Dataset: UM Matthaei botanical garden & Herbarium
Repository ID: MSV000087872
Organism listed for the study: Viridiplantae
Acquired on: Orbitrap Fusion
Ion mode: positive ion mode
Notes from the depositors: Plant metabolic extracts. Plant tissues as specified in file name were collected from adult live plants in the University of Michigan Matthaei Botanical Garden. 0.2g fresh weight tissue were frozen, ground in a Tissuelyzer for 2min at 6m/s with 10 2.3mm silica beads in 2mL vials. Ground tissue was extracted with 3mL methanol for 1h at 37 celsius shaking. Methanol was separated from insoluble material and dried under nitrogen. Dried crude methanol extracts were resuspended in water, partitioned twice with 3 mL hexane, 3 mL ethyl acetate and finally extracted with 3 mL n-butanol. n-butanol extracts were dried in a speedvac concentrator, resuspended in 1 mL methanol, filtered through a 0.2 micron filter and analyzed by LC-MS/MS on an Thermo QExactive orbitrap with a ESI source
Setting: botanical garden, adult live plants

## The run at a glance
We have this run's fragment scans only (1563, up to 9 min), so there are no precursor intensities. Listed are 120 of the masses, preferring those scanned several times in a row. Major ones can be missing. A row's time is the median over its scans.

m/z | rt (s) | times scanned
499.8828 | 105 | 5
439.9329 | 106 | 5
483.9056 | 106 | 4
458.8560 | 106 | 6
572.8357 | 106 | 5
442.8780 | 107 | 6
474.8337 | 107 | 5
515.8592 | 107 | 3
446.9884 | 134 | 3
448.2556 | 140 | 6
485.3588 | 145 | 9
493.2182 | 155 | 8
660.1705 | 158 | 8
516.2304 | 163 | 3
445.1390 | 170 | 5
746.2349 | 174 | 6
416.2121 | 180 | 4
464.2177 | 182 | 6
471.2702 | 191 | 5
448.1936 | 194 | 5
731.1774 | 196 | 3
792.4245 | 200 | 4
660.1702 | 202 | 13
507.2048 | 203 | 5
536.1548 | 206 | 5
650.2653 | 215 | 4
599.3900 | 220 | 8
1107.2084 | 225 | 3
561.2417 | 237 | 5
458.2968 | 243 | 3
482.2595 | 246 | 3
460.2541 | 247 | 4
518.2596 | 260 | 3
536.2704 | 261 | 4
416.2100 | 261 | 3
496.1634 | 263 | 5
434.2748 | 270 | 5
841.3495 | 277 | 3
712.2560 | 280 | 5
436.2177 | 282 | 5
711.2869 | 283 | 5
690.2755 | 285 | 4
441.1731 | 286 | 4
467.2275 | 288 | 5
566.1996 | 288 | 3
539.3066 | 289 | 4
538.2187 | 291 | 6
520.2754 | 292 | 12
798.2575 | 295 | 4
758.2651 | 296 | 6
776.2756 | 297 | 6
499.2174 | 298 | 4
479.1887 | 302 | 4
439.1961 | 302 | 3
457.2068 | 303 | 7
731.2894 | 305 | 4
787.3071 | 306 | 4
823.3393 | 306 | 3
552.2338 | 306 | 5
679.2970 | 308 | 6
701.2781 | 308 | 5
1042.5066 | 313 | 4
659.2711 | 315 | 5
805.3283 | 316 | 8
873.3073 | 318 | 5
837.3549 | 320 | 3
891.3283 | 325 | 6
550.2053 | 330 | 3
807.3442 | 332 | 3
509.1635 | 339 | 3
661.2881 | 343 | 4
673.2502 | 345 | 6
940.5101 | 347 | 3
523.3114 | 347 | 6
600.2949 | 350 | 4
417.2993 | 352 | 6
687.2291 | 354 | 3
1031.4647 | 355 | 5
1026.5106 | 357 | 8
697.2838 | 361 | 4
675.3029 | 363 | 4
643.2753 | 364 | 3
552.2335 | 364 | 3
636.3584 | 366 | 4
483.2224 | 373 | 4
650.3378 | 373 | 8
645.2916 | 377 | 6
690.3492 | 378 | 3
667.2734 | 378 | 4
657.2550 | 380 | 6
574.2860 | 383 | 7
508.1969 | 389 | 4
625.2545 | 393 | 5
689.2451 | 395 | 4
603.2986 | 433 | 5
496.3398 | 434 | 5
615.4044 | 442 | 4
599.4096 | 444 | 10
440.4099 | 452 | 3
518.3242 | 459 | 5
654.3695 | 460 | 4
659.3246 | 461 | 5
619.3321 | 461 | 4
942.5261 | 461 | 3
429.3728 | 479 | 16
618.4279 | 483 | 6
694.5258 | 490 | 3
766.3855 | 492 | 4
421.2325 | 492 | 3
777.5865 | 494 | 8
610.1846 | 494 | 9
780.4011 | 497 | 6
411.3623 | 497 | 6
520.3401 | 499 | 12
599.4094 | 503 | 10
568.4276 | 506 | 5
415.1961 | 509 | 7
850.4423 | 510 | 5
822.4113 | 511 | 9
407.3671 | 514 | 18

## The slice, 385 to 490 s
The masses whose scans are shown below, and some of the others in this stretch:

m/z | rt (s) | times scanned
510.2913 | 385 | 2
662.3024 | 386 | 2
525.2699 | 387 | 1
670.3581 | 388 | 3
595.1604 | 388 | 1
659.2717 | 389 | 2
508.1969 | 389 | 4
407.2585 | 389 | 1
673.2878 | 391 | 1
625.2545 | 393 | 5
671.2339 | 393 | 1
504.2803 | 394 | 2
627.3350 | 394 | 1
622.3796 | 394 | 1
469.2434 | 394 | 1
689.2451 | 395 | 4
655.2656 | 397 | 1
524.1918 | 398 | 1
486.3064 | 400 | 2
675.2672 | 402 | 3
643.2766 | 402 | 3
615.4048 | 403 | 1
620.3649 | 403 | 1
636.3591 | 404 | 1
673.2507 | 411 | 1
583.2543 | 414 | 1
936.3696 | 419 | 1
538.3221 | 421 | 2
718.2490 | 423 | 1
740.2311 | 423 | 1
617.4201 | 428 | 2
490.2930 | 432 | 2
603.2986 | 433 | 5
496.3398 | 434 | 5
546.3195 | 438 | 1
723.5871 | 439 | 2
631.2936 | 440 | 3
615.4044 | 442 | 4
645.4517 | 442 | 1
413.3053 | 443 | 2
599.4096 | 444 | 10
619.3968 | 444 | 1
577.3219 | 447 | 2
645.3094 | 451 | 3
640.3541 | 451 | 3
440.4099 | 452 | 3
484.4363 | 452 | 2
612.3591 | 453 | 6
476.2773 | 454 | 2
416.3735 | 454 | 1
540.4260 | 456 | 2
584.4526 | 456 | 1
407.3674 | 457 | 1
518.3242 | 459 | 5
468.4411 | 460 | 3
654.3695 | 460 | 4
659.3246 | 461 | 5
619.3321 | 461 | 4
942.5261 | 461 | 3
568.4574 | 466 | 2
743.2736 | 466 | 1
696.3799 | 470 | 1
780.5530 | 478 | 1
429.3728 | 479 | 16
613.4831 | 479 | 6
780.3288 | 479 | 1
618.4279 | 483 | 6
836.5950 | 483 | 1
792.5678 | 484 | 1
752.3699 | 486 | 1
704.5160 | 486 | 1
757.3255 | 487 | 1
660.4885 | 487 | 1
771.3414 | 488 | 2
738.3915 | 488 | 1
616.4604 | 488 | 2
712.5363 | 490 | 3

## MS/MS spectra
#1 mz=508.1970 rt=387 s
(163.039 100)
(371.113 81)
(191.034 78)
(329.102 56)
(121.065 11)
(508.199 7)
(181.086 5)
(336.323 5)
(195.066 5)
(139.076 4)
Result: Best ion formula, uncertain: C28H30NO8+. Confidence 0.61.
Annotated peaks:
- 121.065 = C8H9O+
- 139.076 = C8H11O2+
- 163.039 = C9H7O3+
- 181.086 = C10H13O3+
- 191.034 = C10H7O4+
- 195.066 = C10H11O4+
- 329.102 = C18H17O6+
- 371.113 = C20H19O7+
- 508.199 = C28H30NO8+ (precursor)

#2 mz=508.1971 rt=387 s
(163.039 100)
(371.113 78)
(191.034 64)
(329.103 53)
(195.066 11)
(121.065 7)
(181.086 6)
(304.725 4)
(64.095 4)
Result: Best ion formula, uncertain: C28H30NO8+. Confidence 0.61.
Annotated peaks:
- 121.065 = C8H9O+
- 163.039 = C9H7O3+
- 181.086 = C10H13O3+
- 191.034 = C10H7O4+
- 195.066 = C10H11O4+
- 329.103 = C18H17O6+
- 371.113 = C20H19O7+

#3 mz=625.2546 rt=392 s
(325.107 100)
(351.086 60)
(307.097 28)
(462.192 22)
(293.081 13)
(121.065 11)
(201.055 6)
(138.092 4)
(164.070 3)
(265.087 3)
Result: [M+H]+ of C36H36N2O8; probably Grossamide or its isomer, COc1cc(C2Oc3c(OC)cc(C=CC(=O)NCCc4ccc(O)cc4)cc3C2C(=O)NCCc2ccc(O)cc2)ccc1O or a near isomer. Confidence 0.85. Likely class: 2-arylbenzofuran flavonoids.
Annotated peaks:
- 121.065 = C8H9O+
- 138.092 = C8H12NO+
- 201.055 = C12H9O3+
- 293.081 = C18H13O4+
- 307.097 = C19H15O4+
- 325.107 = C19H17O5+
- 351.086 = C20H15O6+
- 462.192 = C27H28NO6+
Structure candidates for C36H36N2O8 [M+H]+, most likely first:
- Grossamide or its isomer, COc1cc(C2Oc3c(OC)cc(C=CC(=O)NCCc4ccc(O)cc4)cc3C2C(=O)NCCc2ccc(O)cc2)ccc1O 36%
- COc1cc(C=C(C(=O)NCCc2ccc(O)cc2)C(=Cc2ccc(O)c(OC)c2)C(=O)NCCc2ccc(O)cc2)ccc1O 5%
- COc1cc(O)cc(C2Oc3c(OC)cc(C=CC(=O)NCCc4ccc(O)cc4)cc3C2C(=O)NCCc2ccc(O)cc2)c1 3%
- something else 56%

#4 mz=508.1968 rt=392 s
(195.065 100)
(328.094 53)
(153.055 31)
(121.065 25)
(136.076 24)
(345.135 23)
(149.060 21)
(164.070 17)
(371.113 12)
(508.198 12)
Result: Best ion formula, uncertain: C28H30NO8+. Confidence 0.71.
Annotated peaks:
- 121.065 = C8H9O+
- 136.076 = C8H10NO+
- 149.060 = C9H9O2+
- 153.055 = C8H9O3+
- 164.070 = C9H10NO2+
- 195.065 = C10H11O4+
- 328.094 = C18H16O6+•
- 371.113 = C20H19O7+
- 508.198 = C28H30NO8+ (precursor)

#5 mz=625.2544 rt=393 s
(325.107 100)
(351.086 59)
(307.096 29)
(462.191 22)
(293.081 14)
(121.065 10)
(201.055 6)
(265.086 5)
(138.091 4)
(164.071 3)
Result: Tentative: Grossamide or its isomer (C36H36N2O8, [M+H]+), COc1cc(C2Oc3c(OC)cc(C=CC(=O)NCCc4ccc(O)cc4)cc3C2C(=O)NCCc2ccc(O)cc2)ccc1O, or a close isomer.
Annotated peaks:
- 121.065 = C8H9O+
- 265.086 = C17H13O3+
- 293.081 = C18H13O4+
- 307.096 = C19H15O4+
- 325.107 = C19H17O5+
- 351.086 = C20H15O6+
- 462.191 = C27H28NO6+

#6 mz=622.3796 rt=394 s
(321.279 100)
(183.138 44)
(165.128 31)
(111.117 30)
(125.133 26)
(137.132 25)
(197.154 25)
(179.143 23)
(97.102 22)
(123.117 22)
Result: Best ion formula, uncertain: C30H56NO12+. Another ion of the same compound would help confirm this. Confidence 0.75.
Annotated peaks:
- 97.102 = C7H13+
- 111.117 = C8H15+
- 123.117 = C9H15+
- 125.133 = C9H17+
- 137.132 = C10H17+
- 165.128 = C11H17O+
- 179.143 = C12H19O+
- 183.138 = C11H19O2+
- 197.154 = C12H21O2+
- 321.279 = C21H37O2+

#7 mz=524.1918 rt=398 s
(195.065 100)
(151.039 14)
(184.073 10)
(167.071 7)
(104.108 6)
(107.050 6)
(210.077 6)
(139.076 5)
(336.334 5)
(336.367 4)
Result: Best ion formula, uncertain: C28H30NO9+. Another ion of the same compound would help confirm this. Confidence 0.52.
Annotated peaks:
- 104.108 = C5H14NO+
- 107.050 = C7H7O+
- 139.076 = C8H11O2+
- 151.039 = C8H7O3+
- 167.071 = C9H11O3+
- 195.065 = C10H11O4+
- 210.077 = C10H12NO4+

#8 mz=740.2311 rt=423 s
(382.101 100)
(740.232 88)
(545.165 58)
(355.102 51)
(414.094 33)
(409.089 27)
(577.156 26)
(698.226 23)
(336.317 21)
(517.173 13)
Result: Tentative formulas, best first: C38H39NNaO13+, score 0.18. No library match.

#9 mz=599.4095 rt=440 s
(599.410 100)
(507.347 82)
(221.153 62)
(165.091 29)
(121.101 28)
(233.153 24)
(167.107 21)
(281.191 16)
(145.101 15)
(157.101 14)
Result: The ion is C40H55O4+. Confidence 0.95.
Annotated peaks:
- 121.101 = C9H13+
- 145.101 = C11H13+
- 157.101 = C12H13+
- 165.091 = C10H13O2+
- 167.107 = C10H15O2+
- 221.153 = C14H21O2+
- 233.153 = C15H21O2+
- 281.191 = C20H25O+
- 507.347 = C33H47O4+
- 599.410 = C40H55O4+ (precursor)

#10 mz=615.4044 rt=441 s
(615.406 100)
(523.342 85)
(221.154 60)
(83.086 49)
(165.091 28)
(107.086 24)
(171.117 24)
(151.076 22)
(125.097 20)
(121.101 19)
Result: Best ion formula, uncertain: C40H55O5+. Confidence 0.67.
Annotated peaks:
- 83.086 = C6H11+
- 107.086 = C8H11+
- 121.101 = C9H13+
- 125.097 = C8H13O+
- 151.076 = C9H11O2+
- 165.091 = C10H13O2+
- 171.117 = C13H15+
- 221.154 = C14H21O2+
- 523.342 = C33H47O5+
- 615.406 = C40H55O5+ (precursor)

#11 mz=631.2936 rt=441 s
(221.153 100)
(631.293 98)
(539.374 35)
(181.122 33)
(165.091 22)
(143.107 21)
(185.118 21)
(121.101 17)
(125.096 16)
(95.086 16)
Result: Likely formula C28H48O14 ([M+Na]+, ion C28H48NaO14+). This scan alone may not settle the call. Confidence 0.89.
Annotated peaks:
- 95.086 = C7H11+
- 121.101 = C9H13+
- 125.096 = C8H13O+
- 143.107 = C8H15O2+
- 165.091 = C10H13O2+
- 181.122 = C11H17O2+
- 185.118 = C10H17O3+
- 221.153 = C14H21O2+
- 631.293 = C28H48NaO14+ (precursor)

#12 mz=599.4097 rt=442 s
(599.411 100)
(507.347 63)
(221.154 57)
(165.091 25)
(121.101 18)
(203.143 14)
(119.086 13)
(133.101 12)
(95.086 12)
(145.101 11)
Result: The ion is C40H55O4+. Confidence 0.99.
Annotated peaks:
- 95.086 = C7H11+
- 119.086 = C9H11+
- 121.101 = C9H13+
- 133.101 = C10H13+
- 145.101 = C11H13+
- 165.091 = C10H13O2+
- 203.143 = C14H19O+
- 221.154 = C14H21O2+
- 507.347 = C33H47O4+
- 599.411 = C40H55O4+ (precursor)

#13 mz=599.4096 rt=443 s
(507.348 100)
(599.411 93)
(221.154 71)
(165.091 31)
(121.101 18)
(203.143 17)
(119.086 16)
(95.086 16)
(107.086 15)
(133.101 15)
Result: The ion is C40H55O4+. Confidence 0.99.
Annotated peaks:
- 95.086 = C7H11+
- 107.086 = C8H11+
- 119.086 = C9H11+
- 121.101 = C9H13+
- 133.101 = C10H13+
- 165.091 = C10H13O2+
- 203.143 = C14H19O+
- 221.154 = C14H21O2+
- 507.348 = C33H47O4+
- 599.411 = C40H55O4+ (precursor)

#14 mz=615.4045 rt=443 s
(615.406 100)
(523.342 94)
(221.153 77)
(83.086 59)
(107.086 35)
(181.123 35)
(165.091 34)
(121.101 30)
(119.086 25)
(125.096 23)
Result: Best ion formula, uncertain: C40H55O5+. Confidence 0.67.
Annotated peaks:
- 83.086 = C6H11+
- 107.086 = C8H11+
- 119.086 = C9H11+
- 121.101 = C9H13+
- 125.096 = C8H13O+
- 165.091 = C10H13O2+
- 181.123 = C11H17O2+
- 221.153 = C14H21O2+
- 523.342 = C33H47O5+
- 615.406 = C40H55O5+ (precursor)

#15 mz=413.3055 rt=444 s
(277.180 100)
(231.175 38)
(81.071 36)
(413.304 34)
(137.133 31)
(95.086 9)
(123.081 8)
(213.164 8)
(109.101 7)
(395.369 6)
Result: Likely formula C27H40O3 ([M+H]+, ion C27H41O3+). Confidence 0.79. Likely class: Prenol lipids.
Annotated peaks:
- 81.071 = C6H9+
- 95.086 = C7H11+
- 109.101 = C8H13+
- 123.081 = C8H11O+
- 137.133 = C10H17+
- 213.164 = C16H21+
- 231.175 = C16H23O+
- 277.180 = C17H25O3+
- 413.304 = C27H41O3+ (precursor)

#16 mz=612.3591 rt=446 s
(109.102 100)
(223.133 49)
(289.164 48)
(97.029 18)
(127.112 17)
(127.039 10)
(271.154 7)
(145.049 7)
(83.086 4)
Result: Likely formula C28H50O13 ([M+NH4]+, ion C28H54NO13+). Confidence 0.99. Likely class: Saccharolipids.
Annotated peaks:
- 97.029 = C5H5O2+
- 109.102 = C8H13+
- 127.039 = C6H7O3+
- 127.112 = C8H15O+
- 145.049 = C6H9O4+
- 223.133 = C13H19O3+
- 271.154 = C14H23O5+
- 289.164 = C14H25O6+
Structure candidates for C28H50O13 [M+NH4]+, most likely first:
- CCCCCCCC(=O)OCC1OC(OC2(COC(=O)CCCCCCC)OC(CO)C(O)C2O)C(O)C(O)C1O 7%
- CCCCCCCC(=O)OCC1OC(OC2(CO)OC(COC(=O)CCCCCCC)C(O)C2O)C(O)C(O)C1O 7%
- CC(C)CCCCC(=O)OCC1OC(OC2(COC(=O)CCCCC(C)C)OC(CO)C(O)C2O)C(O)C(O)C1O (in silico) 5%
- CCCCCCCC(=O)OCC1OC(OC2(CO)OC(CO)C(O)C2OC(=O)CCCCCCC)C(O)C(O)C1O 5%
- CC(C)CCCCC(=O)OCC1OC(OC2(CO)OC(COC(=O)CCCCC(C)C)C(O)C2O)C(O)C(O)C1O (in silico) 4%
- something else 72%

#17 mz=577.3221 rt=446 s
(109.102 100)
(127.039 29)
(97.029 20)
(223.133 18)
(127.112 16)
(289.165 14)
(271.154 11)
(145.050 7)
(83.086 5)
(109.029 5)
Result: The ion is C28H49O12+. Confidence 0.99.
Annotated peaks:
- 83.086 = C6H11+
- 97.029 = C5H5O2+
- 109.029 = C6H5O2+
- 109.102 = C8H13+
- 127.039 = C6H7O3+
- 127.112 = C8H15O+
- 145.050 = C6H9O4+
- 223.133 = C13H19O3+
- 271.154 = C14H23O5+
- 289.165 = C14H25O6+

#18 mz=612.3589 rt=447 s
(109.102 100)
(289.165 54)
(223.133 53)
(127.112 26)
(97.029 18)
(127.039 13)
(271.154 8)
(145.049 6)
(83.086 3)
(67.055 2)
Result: Likely formula C28H50O13 ([M+NH4]+, ion C28H54NO13+). Confidence 0.99.
Annotated peaks:
- 97.029 = C5H5O2+
- 109.102 = C8H13+
- 127.039 = C6H7O3+
- 127.112 = C8H15O+
- 145.049 = C6H9O4+
- 223.133 = C13H19O3+
- 271.154 = C14H23O5+
- 289.165 = C14H25O6+
Structure candidates for C28H50O13 [M+NH4]+, most likely first:
- CCCCCCCC(=O)OCC1OC(OC2(COC(=O)CCCCCCC)OC(CO)C(O)C2O)C(O)C(O)C1O 7%
- CCCCCCCC(=O)OCC1OC(OC2(CO)OC(COC(=O)CCCCCCC)C(O)C2O)C(O)C(O)C1O 7%
- CC(C)CCCCC(=O)OCC1OC(OC2(COC(=O)CCCCC(C)C)OC(CO)C(O)C2O)C(O)C(O)C1O (in silico) 5%
- CCCCCCCC(=O)OCC1OC(OC2(CO)OC(CO)C(O)C2OC(=O)CCCCCCC)C(O)C(O)C1O 5%
- CC(C)CCCCC(=O)OCC1OC(OC2(CO)OC(COC(=O)CCCCC(C)C)C(O)C2O)C(O)C(O)C1O (in silico) 4%
- something else 72%

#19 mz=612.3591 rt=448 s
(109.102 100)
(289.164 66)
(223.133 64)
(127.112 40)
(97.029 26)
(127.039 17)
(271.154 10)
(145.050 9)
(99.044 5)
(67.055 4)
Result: Likely formula C28H50O13 ([M+NH4]+, ion C28H54NO13+). Confidence 0.98. Likely class: Saccharolipids.
Annotated peaks:
- 67.055 = C5H7+
- 97.029 = C5H5O2+
- 99.044 = C5H7O2+
- 109.102 = C8H13+
- 127.039 = C6H7O3+
- 127.112 = C8H15O+
- 145.050 = C6H9O4+
- 223.133 = C13H19O3+
- 271.154 = C14H23O5+
- 289.164 = C14H25O6+
Structure candidates for C28H50O13 [M+NH4]+, most likely first:
- CCCCCCCC(=O)OCC1OC(OC2(COC(=O)CCCCCCC)OC(CO)C(O)C2O)C(O)C(O)C1O 7%
- CCCCCCCC(=O)OCC1OC(OC2(CO)OC(COC(=O)CCCCCCC)C(O)C2O)C(O)C(O)C1O 7%
- CC(C)CCCCC(=O)OCC1OC(OC2(COC(=O)CCCCC(C)C)OC(CO)C(O)C2O)C(O)C(O)C1O (in silico) 5%
- CCCCCCCC(=O)OCC1OC(OC2(CO)OC(CO)C(O)C2OC(=O)CCCCCCC)C(O)C(O)C1O 5%
- CC(C)CCCCC(=O)OCC1OC(OC2(CO)OC(COC(=O)CCCCC(C)C)C(O)C2O)C(O)C(O)C1O (in silico) 4%
- something else 72%

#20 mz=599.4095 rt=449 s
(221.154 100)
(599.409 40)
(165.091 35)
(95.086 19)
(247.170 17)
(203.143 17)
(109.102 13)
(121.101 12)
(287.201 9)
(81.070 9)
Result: Best ion formula, uncertain: C40H55O4+. Confidence 0.81.
Annotated peaks:
- 81.070 = C6H9+
- 95.086 = C7H11+
- 109.102 = C8H13+
- 121.101 = C9H13+
- 165.091 = C10H13O2+
- 203.143 = C14H19O+
- 221.154 = C14H21O2+
- 247.170 = C16H23O2+
- 287.201 = C19H27O2+
- 599.409 = C40H55O4+ (precursor)

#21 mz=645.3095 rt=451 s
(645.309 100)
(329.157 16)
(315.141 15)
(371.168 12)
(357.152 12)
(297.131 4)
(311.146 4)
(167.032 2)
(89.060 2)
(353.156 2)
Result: Tentatively CCC(C)CCCC(=O)OC1C(OC2(CO)OC(COC(C)=O)C(O)C2O)OC(CO)C(O)C1OC(=O)CCCC(C)C or a related isomer (C29H50O14, [M+Na]+). Confidence 0.52.
Annotated peaks:
- 89.060 = C4H9O2+
- 167.032 = C6H8NaO4+
- 297.131 = C13H22NaO6+
- 311.146 = C14H24NaO6+
- 315.141 = C13H24NaO7+
- 329.157 = C14H26NaO7+
- 353.156 = C16H26NaO7+
- 357.152 = C15H26NaO8+
- 371.168 = C16H28NaO8+
- 645.309 = C29H50NaO14+ (precursor)
Structure candidates for C29H50O14 [M+Na]+, most likely first:
- CCC(C)CCCC(=O)OC1C(OC2(CO)OC(COC(C)=O)C(O)C2O)OC(CO)C(O)C1OC(=O)CCCC(C)C 17%
- something else 83%

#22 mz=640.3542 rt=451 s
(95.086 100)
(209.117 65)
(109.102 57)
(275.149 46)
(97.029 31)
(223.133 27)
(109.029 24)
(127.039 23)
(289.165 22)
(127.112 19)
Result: Elutes with scan 21, and together they fit one molecule, C29H50O14, as [M+Na]+ there and [M+NH4]+ here. Tentatively CCC(C)CCCC(=O)OC1C(OC2(CO)OC(COC(C)=O)C(O)C2O)OC(CO)C(O)C1OC(=O)CCCC(C)C or a related isomer (C29H50O14, [M+NH4]+). Confidence 0.52.
Annotated peaks:
- 95.086 = C7H11+
- 97.029 = C5H5O2+
- 109.029 = C6H5O2+
- 109.102 = C8H13+
- 127.039 = C6H7O3+
- 127.112 = C8H15O+
- 209.117 = C12H17O3+
- 223.133 = C13H19O3+
- 275.149 = C13H23O6+
- 289.165 = C14H25O6+

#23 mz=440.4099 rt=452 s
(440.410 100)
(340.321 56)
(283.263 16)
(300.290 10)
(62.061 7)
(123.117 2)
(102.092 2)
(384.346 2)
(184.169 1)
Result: Likely formula C27H53NO3 ([M+H]+, ion C27H54NO3+). Confidence 0.97.
Annotated peaks:
- 62.061 = C2H8NO+
- 102.092 = C5H12NO+
- 123.117 = C9H15+
- 283.263 = C18H35O2+
- 300.290 = C18H38NO2+
- 340.321 = C21H42NO2+
- 440.410 = C27H54NO3+ (precursor)
Structure candidates for C27H53NO3 [M+H]+, most likely first:
- CCCCCCCCCCCCCCCC(=O)OCCN1C(C)(C)CC(O)CC1(C)C (in silico) 20%
- something else 80%

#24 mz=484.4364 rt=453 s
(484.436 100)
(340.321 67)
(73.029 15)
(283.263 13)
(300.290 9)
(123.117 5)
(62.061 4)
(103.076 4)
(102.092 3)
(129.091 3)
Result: The ion is C29H58NO4+. Confidence 0.92.
Annotated peaks:
- 62.061 = C2H8NO+
- 73.029 = C3H5O2+
- 102.092 = C5H12NO+
- 103.076 = C5H11O2+
- 123.117 = C9H15+
- 129.091 = C7H13O2+
- 283.263 = C18H35O2+
- 300.290 = C18H38NO2+
- 340.321 = C21H42NO2+
- 484.436 = C29H58NO4+ (precursor)

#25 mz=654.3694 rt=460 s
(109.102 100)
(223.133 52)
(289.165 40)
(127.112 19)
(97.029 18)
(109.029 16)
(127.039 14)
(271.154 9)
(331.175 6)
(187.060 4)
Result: Tentatively CCC(C)CCCC(=O)OC1C(OC2(CO)OC(COC(C)=O)C(O)C2O)OC(CO)C(O)C1OC(=O)CCCC(C)CC or a related isomer (C30H52O14, [M+NH4]+). Confidence 0.52. Likely class: Saccharolipids.
Annotated peaks:
- 97.029 = C5H5O2+
- 109.029 = C6H5O2+
- 109.102 = C8H13+
- 127.039 = C6H7O3+
- 127.112 = C8H15O+
- 187.060 = C8H11O5+
- 223.133 = C13H19O3+
- 271.154 = C14H23O5+
- 289.165 = C14H25O6+
- 331.175 = C16H27O7+
Structure candidates for C30H52O14 [M+NH4]+, most likely first:
- CCC(C)CCCC(=O)OC1C(OC2(CO)OC(COC(C)=O)C(O)C2O)OC(CO)C(O)C1OC(=O)CCCC(C)CC 13%
- something else 87%

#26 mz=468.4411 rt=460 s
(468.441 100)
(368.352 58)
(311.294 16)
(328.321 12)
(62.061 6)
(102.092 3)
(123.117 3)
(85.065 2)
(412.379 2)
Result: [M+H]+ of C29H57NO3; probably CCCCCCCCCCCCCCCCCC(=O)OCCN1C(C)(C)CC(O)CC1(C)C or a near isomer. Confidence 0.71.
Annotated peaks:
- 62.061 = C2H8NO+
- 102.092 = C5H12NO+
- 123.117 = C9H15+
- 311.294 = C20H39O2+
- 328.321 = C20H42NO2+
- 368.352 = C23H46NO2+
- 468.441 = C29H58NO3+ (precursor)

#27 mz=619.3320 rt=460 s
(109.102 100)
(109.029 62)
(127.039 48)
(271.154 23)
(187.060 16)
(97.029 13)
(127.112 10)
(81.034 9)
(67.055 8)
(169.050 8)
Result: Elutes with scan 25, and together they fit one molecule, C30H52O14, as [M+NH4]+ there and [M+H-H2O]+ here. Tentatively CCC(C)CCCC(=O)OC1C(OC2(CO)OC(COC(C)=O)C(O)C2O)OC(CO)C(O)C1OC(=O)CCCC(C)CC or a related isomer (C30H52O14, [M+H-H2O]+). Confidence 0.52.
Annotated peaks:
- 67.055 = C5H7+
- 81.034 = C5H5O+
- 97.029 = C5H5O2+
- 109.029 = C6H5O2+
- 109.102 = C8H13+
- 127.039 = C6H7O3+
- 127.112 = C8H15O+
- 169.050 = C8H9O4+
- 187.060 = C8H11O5+
- 271.154 = C14H23O5+

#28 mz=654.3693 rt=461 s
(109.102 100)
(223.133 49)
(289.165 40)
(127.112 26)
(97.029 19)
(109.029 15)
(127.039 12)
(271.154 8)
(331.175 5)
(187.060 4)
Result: Tentatively CCC(C)CCCC(=O)OC1C(OC2(CO)OC(COC(C)=O)C(O)C2O)OC(CO)C(O)C1OC(=O)CCCC(C)CC or a related isomer (C30H52O14, [M+NH4]+). Confidence 0.52.
Annotated peaks:
- 97.029 = C5H5O2+
- 109.029 = C6H5O2+
- 109.102 = C8H13+
- 127.039 = C6H7O3+
- 127.112 = C8H15O+
- 187.060 = C8H11O5+
- 223.133 = C13H19O3+
- 271.154 = C14H23O5+
- 289.165 = C14H25O6+
- 331.175 = C16H27O7+
Structure candidates for C30H52O14 [M+NH4]+, most likely first:
- CCC(C)CCCC(=O)OC1C(OC2(CO)OC(COC(C)=O)C(O)C2O)OC(CO)C(O)C1OC(=O)CCCC(C)CC 13%
- something else 87%

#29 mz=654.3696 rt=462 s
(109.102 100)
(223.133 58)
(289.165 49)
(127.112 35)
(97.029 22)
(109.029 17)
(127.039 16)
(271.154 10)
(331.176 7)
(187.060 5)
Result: Tentatively CCC(C)CCCC(=O)OC1C(OC2(CO)OC(COC(C)=O)C(O)C2O)OC(CO)C(O)C1OC(=O)CCCC(C)CC or a related isomer (C30H52O14, [M+NH4]+). Confidence 0.52.
Annotated peaks:
- 97.029 = C5H5O2+
- 109.029 = C6H5O2+
- 109.102 = C8H13+
- 127.039 = C6H7O3+
- 127.112 = C8H15O+
- 187.060 = C8H11O5+
- 223.133 = C13H19O3+
- 271.154 = C14H23O5+
- 289.165 = C14H25O6+
- 331.176 = C16H27O7+
Structure candidates for C30H52O14 [M+NH4]+, most likely first:
- CCC(C)CCCC(=O)OC1C(OC2(CO)OC(COC(C)=O)C(O)C2O)OC(CO)C(O)C1OC(=O)CCCC(C)CC 13%
- something else 87%

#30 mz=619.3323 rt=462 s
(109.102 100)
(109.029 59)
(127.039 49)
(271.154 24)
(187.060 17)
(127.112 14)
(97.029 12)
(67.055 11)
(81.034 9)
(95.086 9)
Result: Comes out with scan 25, and the two masses fit one molecule, C30H52O14, as [M+NH4]+ there and [M+H-H2O]+ here. Tentatively CCC(C)CCCC(=O)OC1C(OC2(CO)OC(COC(C)=O)C(O)C2O)OC(CO)C(O)C1OC(=O)CCCC(C)CC or a related isomer (C30H52O14, [M+H-H2O]+). Confidence 0.52. Likely class: Saccharolipids.
Annotated peaks:
- 67.055 = C5H7+
- 81.034 = C5H5O+
- 95.086 = C7H11+
- 97.029 = C5H5O2+
- 109.029 = C6H5O2+
- 109.102 = C8H13+
- 127.039 = C6H7O3+
- 127.112 = C8H15O+
- 187.060 = C8H11O5+
- 271.154 = C14H23O5+

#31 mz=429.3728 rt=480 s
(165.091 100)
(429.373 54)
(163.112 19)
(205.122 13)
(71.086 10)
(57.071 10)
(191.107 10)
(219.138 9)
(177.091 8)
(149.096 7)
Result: The ion is C29H49O2+. Confidence 0.99. Likely class: Prenol lipids.
Annotated peaks:
- 57.071 = C4H9+
- 71.086 = C5H11+
- 149.096 = C10H13O+
- 163.112 = C11H15O+
- 165.091 = C10H13O2+
- 177.091 = C11H13O2+
- 191.107 = C12H15O2+
- 205.122 = C13H17O2+
- 219.138 = C14H19O2+
- 429.373 = C29H49O2+ (precursor)

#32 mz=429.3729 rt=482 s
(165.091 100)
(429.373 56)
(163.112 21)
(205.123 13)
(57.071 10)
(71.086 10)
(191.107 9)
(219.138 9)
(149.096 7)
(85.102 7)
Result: The ion is C29H49O2+. Confidence 0.99. Likely class: Prenol lipids.
Annotated peaks:
- 57.071 = C4H9+
- 71.086 = C5H11+
- 85.102 = C6H13+
- 149.096 = C10H13O+
- 163.112 = C11H15O+
- 165.091 = C10H13O2+
- 191.107 = C12H15O2+
- 205.123 = C13H17O2+
- 219.138 = C14H19O2+
- 429.373 = C29H49O2+ (precursor)

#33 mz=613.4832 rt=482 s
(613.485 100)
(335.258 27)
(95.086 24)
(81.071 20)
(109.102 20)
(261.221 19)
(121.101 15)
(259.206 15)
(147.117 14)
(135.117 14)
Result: Likely formula C39H64O5 ([M+H]+, ion C39H65O5+). Confidence 0.98. Likely class: Glycerolipids.
Annotated peaks:
- 81.071 = C6H9+
- 95.086 = C7H11+
- 109.102 = C8H13+
- 121.101 = C9H13+
- 135.117 = C10H15+
- 147.117 = C11H15+
- 259.206 = C18H27O+
- 261.221 = C18H29O+
- 335.258 = C21H35O3+
- 613.485 = C39H65O5+ (precursor)

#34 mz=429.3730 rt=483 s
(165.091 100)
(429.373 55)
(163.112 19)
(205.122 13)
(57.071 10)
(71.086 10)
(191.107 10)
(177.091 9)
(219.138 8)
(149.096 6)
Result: The ion is C29H49O2+. Confidence 0.99.
Annotated peaks:
- 57.071 = C4H9+
- 71.086 = C5H11+
- 149.096 = C10H13O+
- 163.112 = C11H15O+
- 165.091 = C10H13O2+
- 177.091 = C11H13O2+
- 191.107 = C12H15O2+
- 205.122 = C13H17O2+
- 219.138 = C14H19O2+
- 429.373 = C29H49O2+ (precursor)

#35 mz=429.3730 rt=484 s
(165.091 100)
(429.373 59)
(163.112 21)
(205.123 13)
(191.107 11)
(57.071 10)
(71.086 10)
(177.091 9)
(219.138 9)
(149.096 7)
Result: The ion is C29H49O2+. Confidence 0.99.
Annotated peaks:
- 57.071 = C4H9+
- 71.086 = C5H11+
- 149.096 = C10H13O+
- 163.112 = C11H15O+
- 165.091 = C10H13O2+
- 177.091 = C11H13O2+
- 191.107 = C12H15O2+
- 205.123 = C13H17O2+
- 219.138 = C14H19O2+
- 429.373 = C29H49O2+ (precursor)

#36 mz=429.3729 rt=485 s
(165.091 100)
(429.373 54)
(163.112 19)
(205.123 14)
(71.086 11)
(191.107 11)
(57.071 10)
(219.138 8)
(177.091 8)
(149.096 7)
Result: The ion is C29H49O2+. Confidence 0.99.
Annotated peaks:
- 57.071 = C4H9+
- 71.086 = C5H11+
- 149.096 = C10H13O+
- 163.112 = C11H15O+
- 165.091 = C10H13O2+
- 177.091 = C11H13O2+
- 191.107 = C12H15O2+
- 205.123 = C13H17O2+
- 219.138 = C14H19O2+
- 429.373 = C29H49O2+ (precursor)

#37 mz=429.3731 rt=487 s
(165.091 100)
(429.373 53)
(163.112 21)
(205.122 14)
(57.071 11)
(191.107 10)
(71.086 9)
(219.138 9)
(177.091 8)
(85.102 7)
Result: The ion is C29H49O2+. Confidence 0.99.
Annotated peaks:
- 57.071 = C4H9+
- 71.086 = C5H11+
- 85.102 = C6H13+
- 163.112 = C11H15O+
- 165.091 = C10H13O2+
- 177.091 = C11H13O2+
- 191.107 = C12H15O2+
- 205.122 = C13H17O2+
- 219.138 = C14H19O2+
- 429.373 = C29H49O2+ (precursor)

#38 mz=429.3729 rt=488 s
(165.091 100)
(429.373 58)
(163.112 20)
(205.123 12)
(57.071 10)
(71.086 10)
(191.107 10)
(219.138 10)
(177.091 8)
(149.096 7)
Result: The ion is C29H49O2+. Confidence 0.99. Likely class: Prenol lipids.
Annotated peaks:
- 57.071 = C4H9+
- 71.086 = C5H11+
- 149.096 = C10H13O+
- 163.112 = C11H15O+
- 165.091 = C10H13O2+
- 177.091 = C11H13O2+
- 191.107 = C12H15O2+
- 205.123 = C13H17O2+
- 219.138 = C14H19O2+
- 429.373 = C29H49O2+ (precursor)

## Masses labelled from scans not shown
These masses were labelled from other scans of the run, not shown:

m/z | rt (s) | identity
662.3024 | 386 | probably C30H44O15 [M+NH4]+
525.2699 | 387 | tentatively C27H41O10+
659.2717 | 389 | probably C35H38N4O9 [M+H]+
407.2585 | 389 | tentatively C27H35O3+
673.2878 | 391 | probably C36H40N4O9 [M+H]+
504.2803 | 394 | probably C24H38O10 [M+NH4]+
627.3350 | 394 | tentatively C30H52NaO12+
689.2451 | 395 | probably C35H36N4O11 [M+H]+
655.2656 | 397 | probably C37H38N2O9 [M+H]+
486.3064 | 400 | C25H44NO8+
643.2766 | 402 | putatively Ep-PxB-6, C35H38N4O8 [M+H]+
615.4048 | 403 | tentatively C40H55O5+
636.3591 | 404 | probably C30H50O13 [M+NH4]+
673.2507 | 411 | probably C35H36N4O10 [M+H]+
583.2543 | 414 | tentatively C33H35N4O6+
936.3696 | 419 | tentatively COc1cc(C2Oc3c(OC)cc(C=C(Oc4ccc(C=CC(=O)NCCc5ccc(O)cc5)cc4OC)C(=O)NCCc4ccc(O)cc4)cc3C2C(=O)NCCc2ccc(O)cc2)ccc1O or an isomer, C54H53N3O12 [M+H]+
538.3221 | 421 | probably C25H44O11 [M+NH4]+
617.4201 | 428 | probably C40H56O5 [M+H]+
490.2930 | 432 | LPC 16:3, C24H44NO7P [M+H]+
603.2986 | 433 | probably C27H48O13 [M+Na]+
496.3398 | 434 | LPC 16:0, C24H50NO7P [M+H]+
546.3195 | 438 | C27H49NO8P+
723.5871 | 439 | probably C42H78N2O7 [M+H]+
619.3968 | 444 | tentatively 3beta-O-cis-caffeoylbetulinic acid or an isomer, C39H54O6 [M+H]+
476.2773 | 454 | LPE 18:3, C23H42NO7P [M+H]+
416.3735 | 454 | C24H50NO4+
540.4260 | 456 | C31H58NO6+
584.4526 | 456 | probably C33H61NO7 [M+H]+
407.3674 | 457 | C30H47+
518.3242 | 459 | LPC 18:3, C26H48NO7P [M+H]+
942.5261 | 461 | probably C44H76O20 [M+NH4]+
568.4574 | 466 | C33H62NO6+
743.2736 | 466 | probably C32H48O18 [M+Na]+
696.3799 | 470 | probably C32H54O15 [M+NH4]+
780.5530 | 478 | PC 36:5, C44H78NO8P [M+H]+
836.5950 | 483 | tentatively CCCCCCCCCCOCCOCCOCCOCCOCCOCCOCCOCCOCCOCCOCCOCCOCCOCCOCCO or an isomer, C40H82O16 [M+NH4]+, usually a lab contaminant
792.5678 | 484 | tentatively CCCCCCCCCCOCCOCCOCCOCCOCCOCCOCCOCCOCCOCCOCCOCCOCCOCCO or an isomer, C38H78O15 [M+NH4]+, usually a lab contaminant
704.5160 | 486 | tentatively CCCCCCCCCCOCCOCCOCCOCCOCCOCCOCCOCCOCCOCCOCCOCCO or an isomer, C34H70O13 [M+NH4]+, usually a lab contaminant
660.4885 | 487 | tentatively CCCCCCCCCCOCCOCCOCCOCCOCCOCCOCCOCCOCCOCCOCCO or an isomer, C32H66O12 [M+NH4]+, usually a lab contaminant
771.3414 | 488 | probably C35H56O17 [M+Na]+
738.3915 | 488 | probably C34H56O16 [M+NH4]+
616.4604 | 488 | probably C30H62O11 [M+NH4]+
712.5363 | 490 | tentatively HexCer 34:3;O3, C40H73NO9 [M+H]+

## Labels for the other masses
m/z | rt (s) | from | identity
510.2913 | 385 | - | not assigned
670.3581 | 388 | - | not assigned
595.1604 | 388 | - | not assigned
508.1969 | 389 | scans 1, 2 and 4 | tentatively C28H30NO8+
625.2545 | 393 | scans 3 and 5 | likely Grossamide or its isomer, C36H36N2O8 [M+H]+
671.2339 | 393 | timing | probably [M+H-H2O]+ of the molecule that gives 689.2451 (C35H36N4O11)
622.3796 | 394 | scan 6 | tentatively C30H56NO12+
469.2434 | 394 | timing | probably [M+H-H2O]+ of the molecule that gives 504.2803 (C24H38O10)
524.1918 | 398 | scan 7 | tentatively C28H30NO9+
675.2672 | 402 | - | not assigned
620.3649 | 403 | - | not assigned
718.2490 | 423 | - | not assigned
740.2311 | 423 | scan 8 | not assigned
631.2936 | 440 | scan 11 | probably C28H48O14 [M+Na]+
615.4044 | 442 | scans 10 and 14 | tentatively C40H55O5+
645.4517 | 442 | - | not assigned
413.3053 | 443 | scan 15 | probably C27H40O3 [M+H]+
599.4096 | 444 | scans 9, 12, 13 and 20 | C40H55O4+
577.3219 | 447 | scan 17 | C28H49O12+
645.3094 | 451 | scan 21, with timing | probably [M+Na]+ of the molecule that gives 640.3541 (C29H50O14)
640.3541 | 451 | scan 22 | tentatively CCC(C)CCCC(=O)OC1C(OC2(CO)OC(COC(C)=O)C(O)C2O)OC(CO)C(O)C1OC(=O)CCCC(C)C or an isomer, C29H50O14 [M+NH4]+
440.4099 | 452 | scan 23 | probably C27H53NO3 [M+H]+
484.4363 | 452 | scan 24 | C29H58NO4+
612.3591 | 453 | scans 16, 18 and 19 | probably C28H50O13 [M+NH4]+
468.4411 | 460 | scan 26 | likely CCCCCCCCCCCCCCCCCC(=O)OCCN1C(C)(C)CC(O)CC1(C)C or an isomer, C29H57NO3 [M+H]+, usually a lab contaminant
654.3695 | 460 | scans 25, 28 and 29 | tentatively CCC(C)CCCC(=O)OC1C(OC2(CO)OC(COC(C)=O)C(O)C2O)OC(CO)C(O)C1OC(=O)CCCC(C)CC or an isomer, C30H52O14 [M+NH4]+
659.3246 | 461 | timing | probably [M+Na]+ of the molecule that gives 654.3695 (C30H52O14)
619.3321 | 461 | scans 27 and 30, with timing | probably [M+H-H2O]+ of the molecule that gives 654.3695 (C30H52O14)
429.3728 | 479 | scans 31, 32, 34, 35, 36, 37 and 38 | C29H49O2+
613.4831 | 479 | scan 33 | probably C39H64O5 [M+H]+
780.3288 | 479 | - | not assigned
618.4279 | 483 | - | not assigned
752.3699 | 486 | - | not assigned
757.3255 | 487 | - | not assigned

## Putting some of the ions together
- At 394 s, 2 masses probably come from one molecule, C24H38O10: 504.2803 [M+NH4]+ and 469.2434 [M+H-H2O]+.
- At 395 s, 2 masses probably come from one molecule, C35H36N4O11: 689.2451 [M+H]+ and 671.2339 [M+H-H2O]+.
- At 451 s, 2 masses probably come from one molecule, tentatively CCC(C)CCCC(=O)OC1C(OC2(CO)OC(COC(C)=O)C(O)C2O)OC(CO)C(O)C1OC(=O)CCCC(C)C or an isomer (C29H50O14): 640.3541 [M+NH4]+ and 645.3094 [M+Na]+.
- At 460 s, 3 masses probably come from one molecule, tentatively CCC(C)CCCC(=O)OC1C(OC2(CO)OC(COC(C)=O)C(O)C2O)OC(CO)C(O)C1OC(=O)CCCC(C)CC or an isomer (C30H52O14): 654.3695 [M+NH4]+, 659.3246 [M+Na]+ and 619.3321 [M+H-H2O]+.